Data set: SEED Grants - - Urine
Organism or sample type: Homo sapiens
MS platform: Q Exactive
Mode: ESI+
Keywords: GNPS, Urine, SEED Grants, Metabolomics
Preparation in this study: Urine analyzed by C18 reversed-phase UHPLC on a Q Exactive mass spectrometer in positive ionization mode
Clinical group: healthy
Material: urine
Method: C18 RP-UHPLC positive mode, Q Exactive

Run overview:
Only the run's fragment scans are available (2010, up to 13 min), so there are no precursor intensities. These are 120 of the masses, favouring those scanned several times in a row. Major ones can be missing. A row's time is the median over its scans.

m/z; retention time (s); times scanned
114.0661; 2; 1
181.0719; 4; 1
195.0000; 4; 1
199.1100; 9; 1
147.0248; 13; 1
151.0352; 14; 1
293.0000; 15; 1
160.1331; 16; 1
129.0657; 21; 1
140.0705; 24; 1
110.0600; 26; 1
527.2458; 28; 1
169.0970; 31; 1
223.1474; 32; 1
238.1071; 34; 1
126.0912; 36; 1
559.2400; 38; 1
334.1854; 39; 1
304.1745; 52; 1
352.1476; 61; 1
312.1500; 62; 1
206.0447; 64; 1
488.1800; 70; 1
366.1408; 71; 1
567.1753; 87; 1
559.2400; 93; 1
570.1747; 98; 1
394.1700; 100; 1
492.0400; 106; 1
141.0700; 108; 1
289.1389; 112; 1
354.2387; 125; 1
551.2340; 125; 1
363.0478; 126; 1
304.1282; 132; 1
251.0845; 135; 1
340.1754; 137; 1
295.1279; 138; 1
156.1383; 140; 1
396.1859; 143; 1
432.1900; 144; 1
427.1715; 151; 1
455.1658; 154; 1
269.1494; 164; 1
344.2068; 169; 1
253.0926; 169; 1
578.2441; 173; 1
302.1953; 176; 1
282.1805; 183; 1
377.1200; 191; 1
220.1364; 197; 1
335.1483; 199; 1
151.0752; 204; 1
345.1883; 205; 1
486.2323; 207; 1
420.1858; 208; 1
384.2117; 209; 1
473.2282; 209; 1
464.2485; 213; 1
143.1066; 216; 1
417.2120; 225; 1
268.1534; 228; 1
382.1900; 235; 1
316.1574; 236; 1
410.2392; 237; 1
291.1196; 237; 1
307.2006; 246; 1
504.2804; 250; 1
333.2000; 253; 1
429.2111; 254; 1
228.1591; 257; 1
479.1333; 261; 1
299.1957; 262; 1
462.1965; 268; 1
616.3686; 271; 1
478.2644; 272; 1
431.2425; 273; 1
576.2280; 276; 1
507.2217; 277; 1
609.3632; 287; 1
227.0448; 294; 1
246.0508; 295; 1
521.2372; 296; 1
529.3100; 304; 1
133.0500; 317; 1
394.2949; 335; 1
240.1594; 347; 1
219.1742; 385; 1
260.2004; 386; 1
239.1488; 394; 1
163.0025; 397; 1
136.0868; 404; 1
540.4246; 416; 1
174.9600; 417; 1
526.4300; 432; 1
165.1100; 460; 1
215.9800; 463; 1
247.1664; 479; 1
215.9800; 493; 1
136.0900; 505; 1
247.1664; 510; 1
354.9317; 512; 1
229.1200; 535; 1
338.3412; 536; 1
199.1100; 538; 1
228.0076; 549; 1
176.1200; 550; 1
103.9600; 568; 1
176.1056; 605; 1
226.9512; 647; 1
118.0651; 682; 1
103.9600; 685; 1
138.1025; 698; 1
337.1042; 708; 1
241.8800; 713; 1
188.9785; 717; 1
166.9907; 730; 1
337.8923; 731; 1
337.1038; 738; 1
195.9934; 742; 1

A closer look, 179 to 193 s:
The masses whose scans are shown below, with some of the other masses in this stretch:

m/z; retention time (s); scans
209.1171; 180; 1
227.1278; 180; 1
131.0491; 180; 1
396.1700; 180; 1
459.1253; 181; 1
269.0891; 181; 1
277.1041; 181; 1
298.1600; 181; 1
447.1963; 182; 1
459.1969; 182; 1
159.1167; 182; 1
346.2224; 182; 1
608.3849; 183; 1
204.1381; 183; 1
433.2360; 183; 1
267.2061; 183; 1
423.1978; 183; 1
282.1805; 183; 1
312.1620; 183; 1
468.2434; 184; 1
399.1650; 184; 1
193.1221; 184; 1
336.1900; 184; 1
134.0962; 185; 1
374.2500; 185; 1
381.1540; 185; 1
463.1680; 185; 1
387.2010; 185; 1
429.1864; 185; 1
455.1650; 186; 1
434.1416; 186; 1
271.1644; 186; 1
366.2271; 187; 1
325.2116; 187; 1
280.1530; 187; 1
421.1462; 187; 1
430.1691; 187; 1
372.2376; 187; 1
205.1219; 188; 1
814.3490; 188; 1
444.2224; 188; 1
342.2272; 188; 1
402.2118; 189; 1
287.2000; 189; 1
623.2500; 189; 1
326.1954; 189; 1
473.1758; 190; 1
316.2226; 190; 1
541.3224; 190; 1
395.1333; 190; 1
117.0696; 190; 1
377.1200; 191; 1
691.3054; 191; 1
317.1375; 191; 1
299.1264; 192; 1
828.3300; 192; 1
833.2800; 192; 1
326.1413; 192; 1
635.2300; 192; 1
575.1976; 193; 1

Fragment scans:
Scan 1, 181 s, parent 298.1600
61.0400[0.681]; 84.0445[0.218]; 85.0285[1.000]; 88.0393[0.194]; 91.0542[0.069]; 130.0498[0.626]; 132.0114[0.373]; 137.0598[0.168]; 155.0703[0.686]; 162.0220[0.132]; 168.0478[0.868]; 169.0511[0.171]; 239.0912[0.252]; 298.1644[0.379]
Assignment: Low-mass fragments fit 91.0542 C7H7+, 88.0393 C3H6NO2+, 85.0285 C4H5O2+, 84.0445 C4H6NO+. No formula scored well. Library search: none.

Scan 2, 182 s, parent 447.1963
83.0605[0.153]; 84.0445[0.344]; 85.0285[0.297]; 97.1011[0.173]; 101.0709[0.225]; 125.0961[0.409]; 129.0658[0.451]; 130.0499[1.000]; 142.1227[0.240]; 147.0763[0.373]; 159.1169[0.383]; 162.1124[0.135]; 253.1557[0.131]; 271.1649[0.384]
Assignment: C19H31N2O10+; most likely C19H30N2O10 as [M+H]+. No structure assigned. Estimated probability 0.81. Likely class: Carboxylic acids and derivatives.
Assigned peaks: m/z 83.0605 C4H7N2+; m/z 84.0445 C4H6NO+; m/z 85.0285 C4H5O2+; m/z 97.1011 C7H13+; m/z 101.0709 C4H9N2O+; m/z 125.0961 C8H13O+; m/z 129.0658 C5H9N2O2+; m/z 130.0499 C5H8NO3+; m/z 142.1227 C8H16NO+; m/z 147.0763 C5H11N2O3+; m/z 159.1169 C12H15+; m/z 162.1124 C7H16NO3+; m/z 253.1557 C13H21N2O3+ (C6H10O7 lost); m/z 271.1649 C13H23N2O4+ (C6H8O6 lost)

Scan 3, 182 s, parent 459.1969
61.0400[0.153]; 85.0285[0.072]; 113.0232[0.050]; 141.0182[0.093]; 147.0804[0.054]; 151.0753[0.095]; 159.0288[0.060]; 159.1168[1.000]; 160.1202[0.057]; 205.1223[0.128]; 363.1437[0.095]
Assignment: Low-mass fragments fit 159.1168 C12H15+, 113.0232 C5H5O3+, 85.0285 C4H5O2+. Ranked ion formulas (unconfirmed): C20H31N2O10+ 0.43. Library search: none.

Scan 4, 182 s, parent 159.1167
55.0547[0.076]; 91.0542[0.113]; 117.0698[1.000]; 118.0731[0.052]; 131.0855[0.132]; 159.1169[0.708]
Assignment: Ion formula C12H15+; adduct and structure open. Estimated probability 0.99.
Assigned peaks: m/z 55.0547 C4H7+ (C8H8 lost); m/z 91.0542 C7H7+ (C5H8 lost); m/z 117.0698 C9H9+ (C3H6 lost); m/z 131.0855 C10H11+ (C2H4 lost); m/z 159.1169 C12H15+ precursor

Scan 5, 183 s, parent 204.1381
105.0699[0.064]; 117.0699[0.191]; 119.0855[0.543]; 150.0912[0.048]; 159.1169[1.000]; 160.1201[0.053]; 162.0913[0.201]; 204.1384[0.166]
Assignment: Ion formula C13H18NO+; adduct and structure open. Estimated probability 0.99.
Assigned peaks: m/z 105.0699 C8H9+ (C5H9NO lost); m/z 117.0699 C9H9+ (C4H9NO lost); m/z 119.0855 C9H11+ (C4H7NO lost); m/z 150.0912 C9H12NO+ (C4H6 lost); m/z 159.1169 C12H15+ (CH3NO lost); m/z 162.0913 C10H12NO+ (C3H6 lost); m/z 204.1384 C13H18NO+ precursor

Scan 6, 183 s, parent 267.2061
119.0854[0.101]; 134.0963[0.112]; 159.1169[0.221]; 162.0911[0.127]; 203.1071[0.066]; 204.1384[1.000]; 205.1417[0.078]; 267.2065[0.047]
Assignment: Low-mass fragments fit 134.0963 C9H12N+, 119.0854 C9H11+. Ranked ion formulas (unconfirmed): C15H27N2O2+ 0.29. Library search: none.

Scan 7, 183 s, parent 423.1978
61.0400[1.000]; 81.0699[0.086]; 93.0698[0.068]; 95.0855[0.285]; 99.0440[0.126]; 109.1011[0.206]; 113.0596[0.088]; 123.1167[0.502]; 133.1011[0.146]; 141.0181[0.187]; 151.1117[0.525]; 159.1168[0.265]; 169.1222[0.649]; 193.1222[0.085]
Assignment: Low-mass fragments fit 159.1168 C12H15+, 151.1117 C10H15O+, 133.1011 C10H13+, 123.1167 C9H15+, 109.1011 C8H13+, 99.0440 C5H7O2+, 95.0855 C7H11+, 93.0698 C7H9+, 81.0699 C6H9+. Ranked ion formulas (unconfirmed): C17H31N2O10+ 0.31. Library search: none.

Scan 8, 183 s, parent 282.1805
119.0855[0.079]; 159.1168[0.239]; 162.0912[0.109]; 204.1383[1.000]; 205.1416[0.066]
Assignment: Best ion formula, uncertain: C14H24N3O3+. Estimated probability 0.51.
Assigned peaks: m/z 119.0855 C9H11+ (C5H13N3O3 lost); m/z 159.1168 C12H15+ (C2H9N3O3 lost); m/z 162.0912 C10H12NO+ (C4H12N2O2 lost); m/z 204.1383 C13H18NO+ (CH6N2O2 lost)

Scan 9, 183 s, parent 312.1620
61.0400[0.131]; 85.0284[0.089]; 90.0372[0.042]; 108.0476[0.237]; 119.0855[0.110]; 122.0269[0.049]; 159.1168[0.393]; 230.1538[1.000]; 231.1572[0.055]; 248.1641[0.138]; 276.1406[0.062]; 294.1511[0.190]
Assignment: C16H26NO3S+; most likely C16H25NO3S as [M+H]+. No structure assigned. Estimated probability 0.98.
Assigned peaks: m/z 85.0284 C4H5O2+; m/z 90.0372 C3H8NS+; m/z 108.0476 C3H10NOS+; m/z 119.0855 C9H11+ (C7H15NO3S lost); m/z 122.0269 C3H8NO2S+ (C13H18O lost); m/z 159.1168 C12H15+ (C4H11NO3S lost); m/z 230.1538 C15H20NO+; m/z 248.1641 C15H22NO2+ (CH4OS lost); m/z 276.1406 C16H22NOS+ (2 H2O lost); m/z 294.1511 C16H24NO2S+ (H2O lost)

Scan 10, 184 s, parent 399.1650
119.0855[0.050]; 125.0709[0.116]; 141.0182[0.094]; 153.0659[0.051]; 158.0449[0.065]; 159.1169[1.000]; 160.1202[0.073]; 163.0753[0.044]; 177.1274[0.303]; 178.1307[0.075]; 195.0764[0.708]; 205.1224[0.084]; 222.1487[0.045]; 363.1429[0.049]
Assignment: Best ion formula, uncertain: C20H23N4O5+. This scan alone may not settle the call. Estimated probability 0.73.
Ranked candidates for C20H22N4O5 [M+H]+: O=C(CC1NC(=O)C2CCCN2C1=O)NC(Cc1c[nH]c2ccccc12)C(=O)O (in silico): 13%; none of these: 87%
Assigned peaks: m/z 119.0855 C9H11+; m/z 125.0709 C6H9N2O+; m/z 141.0182 C6H5O4+; m/z 153.0659 C7H9N2O2+; m/z 158.0449 C6H8NO4+; m/z 159.1169 C12H15+; m/z 163.0753 C10H11O2+; m/z 177.1274 C12H17O+; m/z 195.0764 C9H11N2O3+; m/z 205.1224 C13H17O2+ (C7H6N4O3 lost)

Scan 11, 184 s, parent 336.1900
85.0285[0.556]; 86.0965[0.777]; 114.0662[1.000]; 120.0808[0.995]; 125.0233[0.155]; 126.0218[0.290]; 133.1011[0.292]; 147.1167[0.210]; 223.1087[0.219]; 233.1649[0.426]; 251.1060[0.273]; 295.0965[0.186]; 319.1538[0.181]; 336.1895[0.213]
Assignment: Tentatively Leu-Phe-Gly, CC(C)CC(N)C(=O)NC(Cc1ccccc1)C(=O)NCC(=O)O or a related isomer (C17H25N3O4, [M+H]+). Estimated probability 0.51. Likely class: Polypeptides.
Ranked candidates for C17H25N3O4 [M+H]+: Leu-Phe-Gly, CC(C)CC(N)C(=O)NC(Cc1ccccc1)C(=O)NCC(=O)O: 19%; none of these: 81%
Assigned peaks: m/z 85.0285 C4H5O2+; m/z 86.0965 C5H12N+; m/z 114.0662 C4H8N3O+; m/z 120.0808 C8H10N+; m/z 125.0233 C6H5O3+; m/z 133.1011 C10H13+; m/z 147.1167 C11H15+ (C6H11N3O4 lost); m/z 223.1087 C11H15N2O3+ (C6H11NO lost); m/z 233.1649 C14H21N2O+ (C3H5NO3 lost); m/z 336.1895 C17H26N3O4+ precursor

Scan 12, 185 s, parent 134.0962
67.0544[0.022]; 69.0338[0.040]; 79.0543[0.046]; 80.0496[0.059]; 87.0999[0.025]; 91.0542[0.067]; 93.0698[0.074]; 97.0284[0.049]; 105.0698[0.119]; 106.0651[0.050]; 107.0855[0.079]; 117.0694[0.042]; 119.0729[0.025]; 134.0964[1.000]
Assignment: Ion formula C9H12N+; adduct and structure open. Estimated probability 0.99.
Assigned peaks: m/z 67.0544 C5H7+ (C4H5N lost); m/z 79.0543 C6H7+ (C3H5N lost); m/z 80.0496 C5H6N+ (C4H6 lost); m/z 91.0542 C7H7+ (C2H5N lost); m/z 93.0698 C7H9+ (C2H3N lost); m/z 105.0698 C8H9+ (CH3N lost); m/z 106.0651 C7H8N+ (C2H4 lost); m/z 107.0855 C8H11+ (HCN lost); m/z 117.0694 C9H9+ (NH3 lost); m/z 119.0729 C8H9N+•; m/z 134.0964 C9H12N+ precursor

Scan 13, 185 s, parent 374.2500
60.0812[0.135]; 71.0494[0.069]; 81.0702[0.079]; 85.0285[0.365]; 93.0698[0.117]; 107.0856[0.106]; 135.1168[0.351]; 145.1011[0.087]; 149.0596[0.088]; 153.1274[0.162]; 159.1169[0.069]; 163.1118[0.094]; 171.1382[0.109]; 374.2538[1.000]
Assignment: Low-mass fragments fit 171.1382 C10H19O2+, 163.1118 C11H15O+, 159.1169 C12H15+, 153.1274 C10H17O+, 145.1011 C11H13+, 135.1168 C10H15+, 107.0856 C8H11+, 93.0698 C7H9+, 85.0285 C4H5O2+, 81.0702 C6H9+, 71.0494 C4H7O+, 60.0812 C3H10N+. No formula scored well. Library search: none.

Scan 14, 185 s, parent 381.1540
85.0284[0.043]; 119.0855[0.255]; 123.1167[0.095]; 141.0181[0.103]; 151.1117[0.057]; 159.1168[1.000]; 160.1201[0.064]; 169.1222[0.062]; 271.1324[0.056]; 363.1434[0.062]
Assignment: Ion formula C19H25O8+; adduct and structure open. Estimated probability 0.99.
Assigned peaks: m/z 85.0284 C4H5O2+; m/z 119.0855 C9H11+; m/z 123.1167 C9H15+; m/z 141.0181 C6H5O4+; m/z 151.1117 C10H15O+; m/z 159.1168 C12H15+; m/z 169.1222 C10H17O2+; m/z 271.1324 C17H19O3+ (C2H6O5 lost); m/z 363.1434 C19H23O7+ (H2O lost)

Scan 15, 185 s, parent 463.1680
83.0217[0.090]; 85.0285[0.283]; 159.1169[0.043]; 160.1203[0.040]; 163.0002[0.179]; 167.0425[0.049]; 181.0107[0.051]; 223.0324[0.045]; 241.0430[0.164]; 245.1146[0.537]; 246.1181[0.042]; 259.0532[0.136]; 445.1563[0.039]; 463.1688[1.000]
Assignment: Low-mass fragments fit 159.1169 C12H15+, 85.0285 C4H5O2+. Ranked ion formulas (unconfirmed): C20H28N2NaO9+ 0.41. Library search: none.

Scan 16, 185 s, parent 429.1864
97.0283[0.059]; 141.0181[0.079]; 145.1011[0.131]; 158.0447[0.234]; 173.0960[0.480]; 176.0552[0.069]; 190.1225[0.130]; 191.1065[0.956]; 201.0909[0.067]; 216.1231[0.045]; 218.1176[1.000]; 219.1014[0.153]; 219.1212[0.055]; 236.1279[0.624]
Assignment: C19H29N2O9+; most likely C19H25NO9 as [M+NH4]+. No structure assigned. Estimated probability 0.99.
Ranked candidates for C19H25NO9 [M+NH4]+: CC(Cc1ccc(C(C)C(=O)NC2OC(C(=O)O)C(O)C(O)C2O)cc1)C(=O)O (in silico): 12%; none of these: 88%
Assigned peaks: m/z 97.0283 C5H5O2+; m/z 141.0181 C6H5O4+; m/z 145.1011 C11H13+; m/z 158.0447 C6H8NO4+; m/z 173.0960 C12H13O+; m/z 176.0552 C6H10NO5+; m/z 190.1225 C12H16NO+; m/z 191.1065 C12H15O2+; m/z 201.0909 C13H13O2+; m/z 216.1231 C10H18NO4+; m/z 218.1176 C13H16NO2+; m/z 219.1014 C13H15O3+; m/z 236.1279 C13H18NO3+ (C6H11NO6 lost)

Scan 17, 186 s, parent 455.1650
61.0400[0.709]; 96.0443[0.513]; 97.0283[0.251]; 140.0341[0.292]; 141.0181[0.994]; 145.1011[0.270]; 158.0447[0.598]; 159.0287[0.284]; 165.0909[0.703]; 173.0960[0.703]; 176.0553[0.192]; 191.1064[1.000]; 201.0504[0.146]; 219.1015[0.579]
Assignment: C20H27N2O10+; most likely C20H26N2O10 as [M+H]+. No structure assigned. Estimated probability 0.93.
Assigned peaks: m/z 96.0443 C5H6NO+; m/z 97.0283 C5H5O2+; m/z 140.0341 C6H6NO3+; m/z 141.0181 C6H5O4+; m/z 145.1011 C11H13+; m/z 158.0447 C6H8NO4+; m/z 159.0287 C6H7O5+; m/z 165.0909 C10H13O2+; m/z 173.0960 C12H13O+; m/z 176.0553 C6H10NO5+; m/z 191.1064 C12H15O2+; m/z 201.0504 C7H9N2O5+; m/z 219.1015 C13H15O3+

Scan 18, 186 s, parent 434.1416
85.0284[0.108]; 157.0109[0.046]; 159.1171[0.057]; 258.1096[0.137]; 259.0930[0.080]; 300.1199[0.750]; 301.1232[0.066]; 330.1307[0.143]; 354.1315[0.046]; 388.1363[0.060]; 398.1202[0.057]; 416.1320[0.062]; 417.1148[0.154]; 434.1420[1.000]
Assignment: Comes out with scan 16, and together they fit one molecule, C19H25NO9, as [M+NH4]+ there and [M+Na]+ here. So this ion is probably C19H25NNaO9+.
Assigned peaks: m/z 85.0284 C4H5O2+; m/z 157.0109 C4H6NaO5+; m/z 159.1171 C12H15+; m/z 258.1096 C13H17NNaO3+ (C6H8O6 lost); m/z 259.0930 C13H16NaO4+ (C6H9NO5 lost); m/z 300.1199 C15H19NNaO4+ (C4H6O5 lost); m/z 330.1307 C16H21NNaO5+ (C3H4O4 lost); m/z 354.1315 C18H21NNaO5+ (CH4O4 lost); m/z 388.1363 C18H23NNaO7+ (CH2O2 lost); m/z 416.1320 C19H23NNaO8+ (H2O lost); m/z 417.1148 C19H22NaO9+ (NH3 lost); m/z 434.1420 C19H25NNaO9+ precursor

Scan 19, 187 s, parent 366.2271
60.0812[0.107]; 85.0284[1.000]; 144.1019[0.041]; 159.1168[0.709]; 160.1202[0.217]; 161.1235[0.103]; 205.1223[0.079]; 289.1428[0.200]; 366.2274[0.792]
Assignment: C20H32NO5+; most likely C20H31NO5 as [M+H]+. No structure assigned. Estimated probability 0.78. Likely class: Fatty Acyls.
Assigned peaks: m/z 60.0812 C3H10N+; m/z 85.0284 C4H5O2+; m/z 144.1019 C7H14NO2+; m/z 159.1168 C12H15+; m/z 205.1223 C13H17O2+ (C7H15NO3 lost); m/z 289.1428 C17H21O4+; m/z 366.2274 C20H32NO5+ precursor

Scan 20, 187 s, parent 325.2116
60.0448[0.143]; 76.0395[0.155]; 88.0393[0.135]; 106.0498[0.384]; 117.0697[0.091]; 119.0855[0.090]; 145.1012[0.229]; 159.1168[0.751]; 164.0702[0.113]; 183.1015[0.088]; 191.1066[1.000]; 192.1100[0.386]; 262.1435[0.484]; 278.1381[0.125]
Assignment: Best ion formula, uncertain: C17H29N2O4+. Estimated probability 0.63.
Assigned peaks: m/z 60.0448 C2H6NO+; m/z 76.0395 C2H6NO2+; m/z 88.0393 C3H6NO2+; m/z 106.0498 C3H8NO3+; m/z 117.0697 C9H9+; m/z 119.0855 C9H11+; m/z 145.1012 C11H13+ (C6H16N2O4 lost); m/z 159.1168 C12H15+ (C5H14N2O4 lost); m/z 164.0702 C9H10NO2+ (C8H19NO2 lost); m/z 183.1015 C10H15O3+ (C7H14N2O lost); m/z 191.1066 C12H15O2+ (C5H14N2O2 lost); m/z 262.1435 C15H20NO3+

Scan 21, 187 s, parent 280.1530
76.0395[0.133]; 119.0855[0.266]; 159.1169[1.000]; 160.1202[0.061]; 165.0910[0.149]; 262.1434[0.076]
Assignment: Ion formula C15H22NO4+; adduct and structure open. Estimated probability 1.00. Likely class: Carboxylic acids and derivatives.
Assigned peaks: m/z 76.0395 C2H6NO2+; m/z 119.0855 C9H11+ (C6H11NO4 lost); m/z 159.1169 C12H15+ (C3H7NO4 lost); m/z 165.0910 C10H13O2+ (C5H9NO2 lost); m/z 262.1434 C15H20NO3+ (H2O lost)

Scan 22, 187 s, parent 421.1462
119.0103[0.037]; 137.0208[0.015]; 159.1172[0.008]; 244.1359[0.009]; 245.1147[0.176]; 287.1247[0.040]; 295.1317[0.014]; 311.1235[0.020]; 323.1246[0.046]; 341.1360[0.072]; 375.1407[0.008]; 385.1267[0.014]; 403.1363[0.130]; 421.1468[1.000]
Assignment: C19H26NaO9+; most likely C19H26O9 as [M+Na]+. No structure assigned. Estimated probability 0.95.
Assigned peaks: m/z 119.0103 C5H4NaO2+; m/z 137.0208 C5H6NaO3+; m/z 159.1172 C12H15+; m/z 245.1147 C13H18NaO3+ (C6H8O6 lost); m/z 287.1247 C15H20NaO4+ (C4H6O5 lost); m/z 295.1317 C17H20NaO3+ (C2H6O6 lost); m/z 341.1360 C18H22NaO5+ (CH4O4 lost); m/z 375.1407 C18H24NaO7+ (CH2O2 lost); m/z 403.1363 C19H24NaO8+ (H2O lost); m/z 421.1468 C19H26NaO9+ precursor

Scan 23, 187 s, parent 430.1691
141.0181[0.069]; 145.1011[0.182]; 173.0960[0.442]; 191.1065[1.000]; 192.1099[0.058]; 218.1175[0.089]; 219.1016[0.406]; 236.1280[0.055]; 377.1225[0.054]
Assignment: C19H28NO10+; most likely C19H24O10 as [M+NH4]+. No structure assigned. Estimated probability 0.97.
Ranked candidates for C19H24O10 [M+NH4]+: CC(Cc1ccc(C(C)C(=O)OC2OC(C(=O)O)C(O)C(O)C2O)cc1)C(=O)O: 14%; CC(Cc1ccc(C(C)C(=O)O)cc1)C(=O)OC1OC(C(=O)O)C(O)C(O)C1O (in silico): 4%; none of these: 82%
Assigned peaks: m/z 141.0181 C6H5O4+; m/z 145.1011 C11H13+; m/z 173.0960 C12H13O+; m/z 191.1065 C12H15O2+; m/z 218.1175 C13H16NO2+; m/z 219.1016 C13H15O3+; m/z 236.1280 C13H18NO3+ (C6H10O7 lost); m/z 377.1225 C19H21O8+ (2 H2O + NH3 lost)

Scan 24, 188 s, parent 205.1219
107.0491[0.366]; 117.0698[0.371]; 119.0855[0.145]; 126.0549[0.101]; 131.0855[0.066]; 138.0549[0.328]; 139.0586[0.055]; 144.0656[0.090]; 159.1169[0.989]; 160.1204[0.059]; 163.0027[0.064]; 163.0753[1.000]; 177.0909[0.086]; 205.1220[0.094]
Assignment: Ion formula C13H17O2+; adduct and structure open. Estimated probability 1.00. Likely class: Phenylpropanoic acids. Possibly formed in the source.
Assigned peaks: m/z 107.0491 C7H7O+ (C6H10O lost); m/z 117.0698 C9H9+ (C4H8O2 lost); m/z 119.0855 C9H11+ (C4H6O2 lost); m/z 131.0855 C10H11+ (C3H6O2 lost); m/z 159.1169 C12H15+ (CH2O2 lost); m/z 163.0753 C10H11O2+ (C3H6 lost); m/z 177.0909 C11H13O2+ (C2H4 lost); m/z 205.1220 C13H17O2+ precursor

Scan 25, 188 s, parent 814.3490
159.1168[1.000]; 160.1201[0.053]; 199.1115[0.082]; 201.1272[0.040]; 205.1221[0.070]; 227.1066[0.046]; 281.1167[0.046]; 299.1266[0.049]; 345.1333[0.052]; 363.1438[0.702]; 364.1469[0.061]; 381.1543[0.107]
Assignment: Best ion formula, uncertain: C38H56NO18+. This ion alone may not settle the call. Estimated probability 0.52.
Assigned peaks: m/z 159.1168 C12H15+; m/z 199.1115 C14H15O+; m/z 201.1272 C14H17O+; m/z 205.1221 C13H17O2+; m/z 227.1066 C15H15O2+; m/z 281.1167 C18H17O3+; m/z 299.1266 C18H19O4+; m/z 345.1333 C19H21O6+; m/z 363.1438 C19H23O7+; m/z 381.1543 C19H25O8+

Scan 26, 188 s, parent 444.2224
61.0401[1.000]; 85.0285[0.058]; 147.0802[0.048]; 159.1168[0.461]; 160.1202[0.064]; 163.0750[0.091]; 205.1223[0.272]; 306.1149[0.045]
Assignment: C21H34NO9+; most likely C21H30O9 as [M+NH4]+. No structure assigned. Much of the strong signal is not assigned to this ion.

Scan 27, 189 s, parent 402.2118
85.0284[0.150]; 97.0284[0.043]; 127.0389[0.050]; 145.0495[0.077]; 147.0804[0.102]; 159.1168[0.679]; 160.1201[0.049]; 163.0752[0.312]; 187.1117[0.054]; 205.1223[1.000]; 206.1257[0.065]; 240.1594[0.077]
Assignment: C19H32NO8+; most likely C19H28O8 as [M+NH4]+. No structure assigned. Estimated probability 0.99.
Assigned peaks: m/z 85.0284 C4H5O2+; m/z 97.0284 C5H5O2+; m/z 127.0389 C6H7O3+; m/z 145.0495 C6H9O4+; m/z 147.0804 C10H11O+; m/z 159.1168 C12H15+; m/z 163.0752 C10H11O2+; m/z 187.1117 C13H15O+; m/z 205.1223 C13H17O2+ (C6H15NO6 lost); m/z 240.1594 C13H22NO3+ (C6H10O5 lost)

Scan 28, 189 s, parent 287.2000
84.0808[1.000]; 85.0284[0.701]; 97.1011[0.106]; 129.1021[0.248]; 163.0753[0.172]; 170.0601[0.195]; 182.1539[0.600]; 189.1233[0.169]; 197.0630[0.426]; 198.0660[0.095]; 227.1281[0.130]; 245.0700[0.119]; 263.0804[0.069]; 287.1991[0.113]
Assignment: Low-mass fragments fit 97.1011 C7H13+, 85.0284 C4H5O2+, 84.0808 C5H10N+. No formula scored well. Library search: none.

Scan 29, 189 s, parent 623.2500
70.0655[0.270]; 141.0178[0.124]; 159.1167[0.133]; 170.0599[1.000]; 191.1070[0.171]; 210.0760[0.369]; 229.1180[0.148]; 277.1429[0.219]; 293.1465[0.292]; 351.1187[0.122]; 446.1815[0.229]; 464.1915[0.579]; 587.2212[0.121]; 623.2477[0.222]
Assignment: Low-mass fragments fit 159.1167 C12H15+, 70.0655 C4H8N+. No formula scored well. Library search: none.

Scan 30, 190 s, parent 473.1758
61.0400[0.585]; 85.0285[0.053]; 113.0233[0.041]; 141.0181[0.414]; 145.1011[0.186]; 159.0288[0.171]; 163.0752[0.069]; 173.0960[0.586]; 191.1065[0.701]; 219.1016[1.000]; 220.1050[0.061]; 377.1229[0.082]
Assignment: Ranked ion formulas (unconfirmed): C20H29N2O11+ 0.54. Under C20H29N2O11+: peaks explained: 377.1229 C19H21O8+, 219.1016 C13H15O3+, 191.1065 C12H15O2+, 173.0960 C12H13O+, 163.0752 C10H11O2+, 159.0288 C6H7O5+, 145.1011 C11H13+, 141.0181 C6H5O4+, 113.0233 C5H5O3+, 85.0285 C4H5O2+. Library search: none.

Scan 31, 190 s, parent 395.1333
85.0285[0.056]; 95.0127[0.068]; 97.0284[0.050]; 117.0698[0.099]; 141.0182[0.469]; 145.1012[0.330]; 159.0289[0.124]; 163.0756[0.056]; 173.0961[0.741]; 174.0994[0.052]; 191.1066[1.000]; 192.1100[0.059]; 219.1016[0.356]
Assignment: Appears at about the same time as scan 23, and together they fit one molecule, C19H24O10, as [M+NH4]+ there and [M+H-H2O]+ here. That would make the ion C19H23O9+.
Assigned peaks: m/z 85.0285 C4H5O2+; m/z 95.0127 C5H3O2+; m/z 97.0284 C5H5O2+; m/z 117.0698 C9H9+; m/z 141.0182 C6H5O4+; m/z 145.1012 C11H13+; m/z 159.0289 C6H7O5+; m/z 163.0756 C10H11O2+; m/z 173.0961 C12H13O+; m/z 191.1066 C12H15O2+; m/z 219.1016 C13H15O3+ (C6H8O6 lost)

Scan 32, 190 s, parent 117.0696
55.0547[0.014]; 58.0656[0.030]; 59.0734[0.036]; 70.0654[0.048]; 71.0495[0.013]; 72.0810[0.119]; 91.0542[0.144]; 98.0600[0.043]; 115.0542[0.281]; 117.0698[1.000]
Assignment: Low-mass fragments fit 115.0542 C9H7+, 91.0542 C7H7+, 55.0547 C4H7+. No formula scored well. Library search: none.

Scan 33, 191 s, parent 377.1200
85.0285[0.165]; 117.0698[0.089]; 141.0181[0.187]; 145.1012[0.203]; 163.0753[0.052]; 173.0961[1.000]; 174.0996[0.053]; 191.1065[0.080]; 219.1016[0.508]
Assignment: Comes out with scan 23, and together they fit one molecule, C19H24O10, as [M+NH4]+ there and [M+H-2H2O]+ here. So this ion is probably C19H21O8+.
Assigned peaks: m/z 85.0285 C4H5O2+; m/z 117.0698 C9H9+; m/z 141.0181 C6H5O4+; m/z 145.1012 C11H13+; m/z 163.0753 C10H11O2+; m/z 173.0961 C12H13O+; m/z 191.1065 C12H15O2+ (C7H6O6 lost); m/z 219.1016 C13H15O3+ (C6H6O5 lost)

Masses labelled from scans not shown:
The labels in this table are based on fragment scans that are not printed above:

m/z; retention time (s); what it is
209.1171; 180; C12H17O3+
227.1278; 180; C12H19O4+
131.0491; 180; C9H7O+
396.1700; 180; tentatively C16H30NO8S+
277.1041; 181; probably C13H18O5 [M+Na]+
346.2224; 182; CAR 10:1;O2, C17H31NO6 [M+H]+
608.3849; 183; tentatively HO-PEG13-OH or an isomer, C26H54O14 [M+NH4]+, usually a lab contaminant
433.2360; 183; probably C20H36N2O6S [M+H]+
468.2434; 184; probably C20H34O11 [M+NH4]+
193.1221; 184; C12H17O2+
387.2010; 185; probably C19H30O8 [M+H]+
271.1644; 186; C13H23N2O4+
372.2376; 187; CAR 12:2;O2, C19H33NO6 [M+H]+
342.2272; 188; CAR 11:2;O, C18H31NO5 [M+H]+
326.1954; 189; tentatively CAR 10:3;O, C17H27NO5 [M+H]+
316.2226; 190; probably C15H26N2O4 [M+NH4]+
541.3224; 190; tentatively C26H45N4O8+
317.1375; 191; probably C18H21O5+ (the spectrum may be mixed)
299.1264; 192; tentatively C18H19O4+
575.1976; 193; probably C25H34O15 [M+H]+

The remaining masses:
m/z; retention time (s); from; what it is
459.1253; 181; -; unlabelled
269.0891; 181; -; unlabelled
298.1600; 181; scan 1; unlabelled
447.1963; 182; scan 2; probably C19H30N2O10 [M+H]+
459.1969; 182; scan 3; unlabelled
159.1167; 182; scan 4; C12H15+
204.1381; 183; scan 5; C13H18NO+
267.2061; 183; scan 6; unlabelled
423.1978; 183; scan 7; unlabelled
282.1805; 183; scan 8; tentatively C14H24N3O3+
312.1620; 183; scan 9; probably C16H25NO3S [M+H]+
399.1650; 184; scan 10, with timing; tentatively C20H23N4O5+, though it may just be [M+H]+ of the molecule that gives 421.1462 (C19H26O9)
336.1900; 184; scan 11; tentatively Leu-Phe-Gly or an isomer, C17H25N3O4 [M+H]+
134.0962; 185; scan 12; C9H12N+
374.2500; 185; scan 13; unlabelled
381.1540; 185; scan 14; C19H25O8+
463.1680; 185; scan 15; unlabelled
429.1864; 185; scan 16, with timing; probably [M+NH4]+ of the molecule that gives 434.1416 (C19H25NO9)
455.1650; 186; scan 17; probably C20H26N2O10 [M+H]+
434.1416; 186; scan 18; probably C19H25NO9 [M+Na]+
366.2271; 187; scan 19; probably C20H31NO5 [M+H]+
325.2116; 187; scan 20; tentatively C17H29N2O4+
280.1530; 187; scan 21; C15H22NO4+
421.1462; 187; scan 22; probably C19H26O9 [M+Na]+
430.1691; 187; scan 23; probably C19H24O10 [M+NH4]+
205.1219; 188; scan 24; C13H17O2+
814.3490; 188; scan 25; tentatively C38H56NO18+
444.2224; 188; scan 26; probably C21H30O9 [M+NH4]+ (the spectrum may be mixed)
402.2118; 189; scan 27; probably C19H28O8 [M+NH4]+
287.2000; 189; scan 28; unlabelled
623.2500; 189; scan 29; unlabelled
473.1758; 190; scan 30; unlabelled
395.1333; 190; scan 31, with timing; probably [M+H-H2O]+ of the molecule that gives 430.1691 (C19H24O10)
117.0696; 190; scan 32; unlabelled
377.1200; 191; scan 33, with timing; probably [M+H-2H2O]+ of the molecule that gives 430.1691 (C19H24O10)
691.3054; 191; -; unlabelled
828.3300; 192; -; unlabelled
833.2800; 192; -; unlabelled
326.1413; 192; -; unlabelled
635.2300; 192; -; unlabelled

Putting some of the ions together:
- At 186 s, 2 masses probably come from one molecule, C19H25NO9: 434.1416 [M+Na]+ and 429.1864 [M+NH4]+.
- At 187 s, 3 masses probably come from one molecule, C19H24O10: 430.1691 [M+NH4]+, 395.1333 [M+H-H2O]+ and 377.1200 [M+H-2H2O]+.